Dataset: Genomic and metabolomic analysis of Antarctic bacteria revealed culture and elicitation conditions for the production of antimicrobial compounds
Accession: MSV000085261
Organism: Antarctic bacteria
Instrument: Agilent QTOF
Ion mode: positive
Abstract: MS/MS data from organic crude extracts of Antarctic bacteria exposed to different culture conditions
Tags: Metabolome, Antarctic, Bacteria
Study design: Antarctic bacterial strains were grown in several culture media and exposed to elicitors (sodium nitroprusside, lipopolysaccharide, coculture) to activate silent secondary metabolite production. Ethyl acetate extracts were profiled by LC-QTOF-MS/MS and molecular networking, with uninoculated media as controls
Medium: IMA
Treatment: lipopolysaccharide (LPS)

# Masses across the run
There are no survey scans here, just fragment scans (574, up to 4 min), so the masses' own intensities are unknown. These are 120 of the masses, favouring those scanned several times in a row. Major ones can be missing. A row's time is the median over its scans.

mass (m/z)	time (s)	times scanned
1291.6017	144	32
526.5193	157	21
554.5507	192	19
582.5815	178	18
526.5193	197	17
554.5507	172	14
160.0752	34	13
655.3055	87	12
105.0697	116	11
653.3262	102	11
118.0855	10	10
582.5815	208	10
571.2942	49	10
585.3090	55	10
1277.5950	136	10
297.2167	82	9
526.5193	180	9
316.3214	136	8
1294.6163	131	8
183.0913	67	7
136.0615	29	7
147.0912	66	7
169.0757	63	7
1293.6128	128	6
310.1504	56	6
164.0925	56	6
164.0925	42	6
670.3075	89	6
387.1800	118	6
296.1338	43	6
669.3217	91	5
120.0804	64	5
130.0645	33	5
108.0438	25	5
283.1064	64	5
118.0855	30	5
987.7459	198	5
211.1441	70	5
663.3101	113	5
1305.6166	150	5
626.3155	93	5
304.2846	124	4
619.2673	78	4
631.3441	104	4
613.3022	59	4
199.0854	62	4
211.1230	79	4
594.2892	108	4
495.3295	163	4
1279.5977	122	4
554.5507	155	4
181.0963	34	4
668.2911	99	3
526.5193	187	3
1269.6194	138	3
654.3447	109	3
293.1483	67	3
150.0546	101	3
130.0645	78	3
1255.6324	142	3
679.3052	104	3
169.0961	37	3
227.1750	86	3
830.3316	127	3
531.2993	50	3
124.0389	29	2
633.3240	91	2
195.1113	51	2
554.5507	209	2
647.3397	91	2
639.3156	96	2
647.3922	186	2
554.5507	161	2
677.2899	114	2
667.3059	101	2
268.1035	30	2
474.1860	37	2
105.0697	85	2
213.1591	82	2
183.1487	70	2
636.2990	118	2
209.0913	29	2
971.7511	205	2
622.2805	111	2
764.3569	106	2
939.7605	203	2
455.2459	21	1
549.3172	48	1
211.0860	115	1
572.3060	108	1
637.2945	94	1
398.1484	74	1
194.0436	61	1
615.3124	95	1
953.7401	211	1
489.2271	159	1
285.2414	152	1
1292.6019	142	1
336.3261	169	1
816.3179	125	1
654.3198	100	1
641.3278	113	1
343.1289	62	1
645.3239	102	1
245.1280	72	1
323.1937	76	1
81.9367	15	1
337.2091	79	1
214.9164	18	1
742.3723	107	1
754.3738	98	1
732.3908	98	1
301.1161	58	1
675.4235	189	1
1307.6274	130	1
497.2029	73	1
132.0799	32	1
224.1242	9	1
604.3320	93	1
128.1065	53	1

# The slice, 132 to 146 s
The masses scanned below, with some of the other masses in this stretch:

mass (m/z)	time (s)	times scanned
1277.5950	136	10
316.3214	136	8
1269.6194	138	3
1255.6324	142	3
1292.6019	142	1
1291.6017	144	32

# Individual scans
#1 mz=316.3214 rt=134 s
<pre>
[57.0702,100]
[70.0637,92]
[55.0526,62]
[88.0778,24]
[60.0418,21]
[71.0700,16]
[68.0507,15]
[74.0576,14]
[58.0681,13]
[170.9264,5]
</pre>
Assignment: [M+H]+ of C19H41NO2; a weak lead is 2-[2-hydroxyethyl(pentadecyl)amino]ethanol, CCCCCCCCCCCCCCCN(CCO)CCO or something close to it. Class: Organonitrogen compounds.
Peaks: 70.0637 C4H8N+; 68.0507 C4H6N+; 57.0702 C4H9+; 55.0526 C4H7+

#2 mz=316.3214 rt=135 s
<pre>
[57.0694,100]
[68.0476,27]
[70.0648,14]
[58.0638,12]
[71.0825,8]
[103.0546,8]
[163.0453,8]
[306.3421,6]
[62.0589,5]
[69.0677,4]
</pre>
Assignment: [M+H]+ of C19H41NO2; a weak lead is 2-[2-hydroxyethyl(pentadecyl)amino]ethanol, CCCCCCCCCCCCCCCN(CCO)CCO or something close to it. Class: Organonitrogen compounds. This scan alone may not settle the call.
Peaks: 70.0648 C4H8N+; 68.0476 C4H6N+; 62.0589 C2H8NO+; 58.0638 C3H8N+; 57.0694 C4H9+

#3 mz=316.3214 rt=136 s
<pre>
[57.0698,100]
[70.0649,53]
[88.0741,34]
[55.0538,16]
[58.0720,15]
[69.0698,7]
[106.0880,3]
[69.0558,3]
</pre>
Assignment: [M+H]+ of C19H41NO2; a weak lead is 2-[2-hydroxyethyl(pentadecyl)amino]ethanol, CCCCCCCCCCCCCCCN(CCO)CCO or something close to it. Class: Organonitrogen compounds.
Peaks: 88.0741 C4H10NO+; 70.0649 C4H8N+; 69.0698 C5H9+; 57.0698 C4H9+; 55.0538 C4H7+

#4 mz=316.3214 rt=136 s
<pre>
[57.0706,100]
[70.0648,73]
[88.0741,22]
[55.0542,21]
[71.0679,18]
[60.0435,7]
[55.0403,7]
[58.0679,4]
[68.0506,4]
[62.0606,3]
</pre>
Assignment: [M+H]+ of C19H41NO2; a weak lead is 2-[2-hydroxyethyl(pentadecyl)amino]ethanol, CCCCCCCCCCCCCCCN(CCO)CCO or something close to it. Class: Organonitrogen compounds.
Peaks: 88.0741 C4H10NO+; 70.0648 C4H8N+; 60.0435 C2H6NO+; 57.0706 C4H9+; 55.0542 C4H7+

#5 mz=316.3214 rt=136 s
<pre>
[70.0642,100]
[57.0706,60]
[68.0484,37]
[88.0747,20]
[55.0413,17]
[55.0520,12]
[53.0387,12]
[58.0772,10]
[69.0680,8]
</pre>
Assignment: [M+H]+ of C19H41NO2; a weak lead is 2-[2-hydroxyethyl(pentadecyl)amino]ethanol, CCCCCCCCCCCCCCCN(CCO)CCO or something close to it. Class: Organonitrogen compounds.
Peaks: 88.0747 C4H10NO+; 70.0642 C4H8N+; 68.0484 C4H6N+; 57.0706 C4H9+; 53.0387 C4H5+

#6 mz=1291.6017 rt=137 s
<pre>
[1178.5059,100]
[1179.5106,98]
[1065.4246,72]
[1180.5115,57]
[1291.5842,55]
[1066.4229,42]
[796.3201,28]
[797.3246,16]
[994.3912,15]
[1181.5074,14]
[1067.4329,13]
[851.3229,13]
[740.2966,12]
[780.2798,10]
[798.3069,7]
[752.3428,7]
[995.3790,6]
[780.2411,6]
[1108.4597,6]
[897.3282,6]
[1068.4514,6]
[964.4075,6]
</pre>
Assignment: Best ion formula, uncertain: C62H84N12NaO17+. Class: Peptidomimetics.

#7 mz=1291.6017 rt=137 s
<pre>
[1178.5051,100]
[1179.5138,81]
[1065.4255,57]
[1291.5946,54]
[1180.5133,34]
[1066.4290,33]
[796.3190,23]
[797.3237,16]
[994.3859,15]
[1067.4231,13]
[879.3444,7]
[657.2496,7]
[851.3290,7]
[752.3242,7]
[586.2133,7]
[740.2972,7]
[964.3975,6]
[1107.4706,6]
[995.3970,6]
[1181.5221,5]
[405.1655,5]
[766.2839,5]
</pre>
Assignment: Best ion formula, uncertain: C62H84N12NaO17+. Class: Peptidomimetics.

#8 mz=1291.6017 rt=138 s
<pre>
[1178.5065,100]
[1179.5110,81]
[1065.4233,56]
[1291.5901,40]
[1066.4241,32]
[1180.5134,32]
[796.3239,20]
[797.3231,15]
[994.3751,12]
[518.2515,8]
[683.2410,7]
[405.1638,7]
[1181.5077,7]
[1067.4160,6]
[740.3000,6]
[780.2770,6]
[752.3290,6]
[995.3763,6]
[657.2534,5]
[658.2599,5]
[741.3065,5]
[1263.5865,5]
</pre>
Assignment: Best ion formula, uncertain: C62H84N12NaO17+. Class: Peptidomimetics.

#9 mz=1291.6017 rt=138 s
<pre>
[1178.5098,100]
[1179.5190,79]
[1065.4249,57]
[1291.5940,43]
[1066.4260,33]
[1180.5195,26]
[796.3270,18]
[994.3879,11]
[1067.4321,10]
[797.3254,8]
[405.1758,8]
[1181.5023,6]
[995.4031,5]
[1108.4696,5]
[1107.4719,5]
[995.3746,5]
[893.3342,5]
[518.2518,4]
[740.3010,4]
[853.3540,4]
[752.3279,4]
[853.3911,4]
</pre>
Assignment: Best ion formula, uncertain: C62H84N12NaO17+. Class: Peptidomimetics.

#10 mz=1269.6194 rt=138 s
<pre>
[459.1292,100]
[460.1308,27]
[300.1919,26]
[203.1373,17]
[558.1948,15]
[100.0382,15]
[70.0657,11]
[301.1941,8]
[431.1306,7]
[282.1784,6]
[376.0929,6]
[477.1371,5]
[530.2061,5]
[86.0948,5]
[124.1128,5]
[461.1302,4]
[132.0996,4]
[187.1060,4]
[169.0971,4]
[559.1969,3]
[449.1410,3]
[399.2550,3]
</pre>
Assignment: Best ion formula, uncertain: C60H86N12NaO17+. Another ion of the same compound would help confirm this.
Peaks: 124.1128 C8H14N+; 86.0948 C5H12N+; 70.0657 C4H8N+

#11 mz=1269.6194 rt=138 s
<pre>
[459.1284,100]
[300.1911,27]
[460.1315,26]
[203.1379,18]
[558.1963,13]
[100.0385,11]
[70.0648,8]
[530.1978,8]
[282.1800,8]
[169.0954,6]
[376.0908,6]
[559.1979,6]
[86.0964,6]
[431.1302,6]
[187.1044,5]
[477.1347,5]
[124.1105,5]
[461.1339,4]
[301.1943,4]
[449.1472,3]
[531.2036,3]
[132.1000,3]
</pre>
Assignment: Best ion formula, uncertain: C60H86N12NaO17+. Another ion of the same compound would help confirm this.
Peaks: 100.0385 C4H6NO2+; 86.0964 C5H12N+; 70.0648 C4H8N+

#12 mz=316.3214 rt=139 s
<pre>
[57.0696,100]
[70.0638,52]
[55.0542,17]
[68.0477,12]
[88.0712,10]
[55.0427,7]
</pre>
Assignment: [M+H]+ of C19H41NO2; a weak lead is 2-[2-hydroxyethyl(pentadecyl)amino]ethanol, CCCCCCCCCCCCCCCN(CCO)CCO or something close to it. Class: Organonitrogen compounds.
Peaks: 70.0638 C4H8N+; 68.0477 C4H6N+; 57.0696 C4H9+; 55.0542 C4H7+

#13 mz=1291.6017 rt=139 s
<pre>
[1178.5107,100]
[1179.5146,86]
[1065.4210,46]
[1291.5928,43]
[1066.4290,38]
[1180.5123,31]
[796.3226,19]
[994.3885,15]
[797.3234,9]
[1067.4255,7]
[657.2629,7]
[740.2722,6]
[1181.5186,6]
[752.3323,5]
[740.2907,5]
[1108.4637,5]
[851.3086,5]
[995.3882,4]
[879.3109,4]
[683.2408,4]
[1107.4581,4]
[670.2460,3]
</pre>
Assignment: Best ion formula, uncertain: C62H84N12NaO17+. Class: Peptidomimetics.

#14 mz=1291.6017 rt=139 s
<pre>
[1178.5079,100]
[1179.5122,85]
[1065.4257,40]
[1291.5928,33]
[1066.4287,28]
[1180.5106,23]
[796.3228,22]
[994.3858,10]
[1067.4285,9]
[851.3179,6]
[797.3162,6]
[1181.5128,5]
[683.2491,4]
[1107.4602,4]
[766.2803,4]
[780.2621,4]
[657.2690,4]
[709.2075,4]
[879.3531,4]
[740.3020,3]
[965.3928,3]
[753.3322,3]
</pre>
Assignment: Best ion formula, uncertain: C62H84N12NaO17+. Class: Peptidomimetics.

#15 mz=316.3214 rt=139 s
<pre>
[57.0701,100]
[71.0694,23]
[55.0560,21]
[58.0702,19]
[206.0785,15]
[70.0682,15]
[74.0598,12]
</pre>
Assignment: Composition C19H42NO2+; not identified further. This scan alone may not settle the call.
Candidates for C19H38O2 [M+NH4]+, with the chance of each: FA 19:0, CCCCCCCCCCCCCCCCCCC(=O)O: 0.15; pristanate, CC(C)CCCC(C)CCCC(C)CCCC(C)C(=O)O: 0.03; something else: 0.82
Peaks: 57.0701 C4H9+

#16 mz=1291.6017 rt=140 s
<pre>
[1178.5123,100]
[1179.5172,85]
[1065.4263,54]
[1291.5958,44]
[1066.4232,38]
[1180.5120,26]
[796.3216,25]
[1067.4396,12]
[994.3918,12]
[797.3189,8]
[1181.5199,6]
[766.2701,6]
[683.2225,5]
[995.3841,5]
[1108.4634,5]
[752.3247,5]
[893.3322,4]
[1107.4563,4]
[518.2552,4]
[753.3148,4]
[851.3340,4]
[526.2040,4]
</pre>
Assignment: Best ion formula, uncertain: C62H84N12NaO17+. Class: Peptidomimetics.

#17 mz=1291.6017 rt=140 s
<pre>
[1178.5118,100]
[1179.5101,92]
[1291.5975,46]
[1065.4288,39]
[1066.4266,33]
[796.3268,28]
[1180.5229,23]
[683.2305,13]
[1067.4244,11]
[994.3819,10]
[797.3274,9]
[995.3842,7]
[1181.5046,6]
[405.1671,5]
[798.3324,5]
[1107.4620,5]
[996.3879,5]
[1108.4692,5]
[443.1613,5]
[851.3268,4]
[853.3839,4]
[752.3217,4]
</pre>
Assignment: Best ion formula, uncertain: C62H84N12NaO17+. Class: Peptidomimetics.

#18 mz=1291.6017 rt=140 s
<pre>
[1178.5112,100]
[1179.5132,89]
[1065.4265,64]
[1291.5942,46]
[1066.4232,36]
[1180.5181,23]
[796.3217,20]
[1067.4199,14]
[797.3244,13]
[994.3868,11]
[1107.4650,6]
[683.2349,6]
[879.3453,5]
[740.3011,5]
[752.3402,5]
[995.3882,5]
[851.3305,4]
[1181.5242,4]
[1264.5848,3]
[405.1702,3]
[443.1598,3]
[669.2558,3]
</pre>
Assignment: Best ion formula, uncertain: C62H84N12NaO17+. Class: Peptidomimetics.

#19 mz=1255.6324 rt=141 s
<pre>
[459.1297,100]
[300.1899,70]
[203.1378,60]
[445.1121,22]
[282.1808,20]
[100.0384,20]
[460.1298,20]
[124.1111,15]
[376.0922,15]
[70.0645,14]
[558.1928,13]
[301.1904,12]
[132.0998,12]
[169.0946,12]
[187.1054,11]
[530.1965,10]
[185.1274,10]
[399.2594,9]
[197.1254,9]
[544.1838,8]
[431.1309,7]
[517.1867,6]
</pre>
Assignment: Likely formula C62H86N12O16 ([M+H]+, ion C62H87N12O16+). Class: Peptidomimetics.
Candidates for C62H86N12O16 [M+H]+, with the chance of each: Actinomycin D, Cc1c2oc3c(C)ccc(C(=O)NC4C(=O)NC(C(C)C)C(=O)N5CCCC5C(=O)N(C)CC(=O)N(C)C(C(C)C)C(=O)OC4C)c3nc-2c(C(=O)NC2C(=O)NC(C(C)C)C(=O)N3CCCC3C(=O)N(C)CC(=O)N(C)C(C(C)C)C(=O)OC2C)c(N)c1=O: 0.23; Cc1c2oc3c(C)ccc(C(N)=O)c3nc-2c(C(=O)N(C2C(=O)NC(C(C)C)C(=O)N3CCCC3C(=O)N(C)CC(=O)N(C)C(C(C)C)C(=O)OC2C)C2C(=O)NC(C(C)C)C(=O)N3CCCC3C(=O)N(C)CC(=O)N(C)C(C(C)C)C(=O)OC2C)c(N)c1=O: 0.07; Cc1c2nc3c(C)ccc(C(=O)NC4C(=O)NC(C(C)C)C(=O)N5CCCC5C(=O)N(C)CC(=O)N(C)C(C(C)C)C(=O)OC4C)c3oc-2c(C(=O)NC2C(=O)NC(C(C)C)C(=O)N3CCCC3C(=O)N(C)CC(=O)N(C)C(C(C)C)C(=O)OC2C)c(=O)c1N: 0.06; Cc1c2oc3c(C)ccc(C(=O)NC4C(=O)NC(C(C)C)C(=O)N5CCCC5C(=O)N(C)CC(=O)N(C)C(C(C)C)C(=O)OC4C)c3nc-2c(C(=O)NC2C(=O)CC2OC(=O)C(C(C)C)N(C)C(=O)CN(C)C(=O)C2CCCN2C(=O)C(N)C(C)C)c(N)c1=O: 0.05; something else: 0.59
Peaks: 282.1808 C14H24N3O3+; 203.1378 C9H19N2O3+; 185.1274 C9H17N2O2+; 124.1111 C8H14N+; 100.0384 C4H6NO2+; 70.0645 C4H8N+

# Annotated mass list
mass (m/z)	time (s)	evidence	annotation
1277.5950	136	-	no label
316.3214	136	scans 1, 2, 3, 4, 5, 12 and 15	tentatively 2-[2-hydroxyethyl(pentadecyl)amino]ethanol or an isomer, C19H41NO2 [M+H]+, usually a lab contaminant
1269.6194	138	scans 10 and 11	tentatively C60H86N12NaO17+
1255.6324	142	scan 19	probably C62H86N12O16 [M+H]+
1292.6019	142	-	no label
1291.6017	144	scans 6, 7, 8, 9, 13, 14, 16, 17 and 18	tentatively C62H84N12NaO17+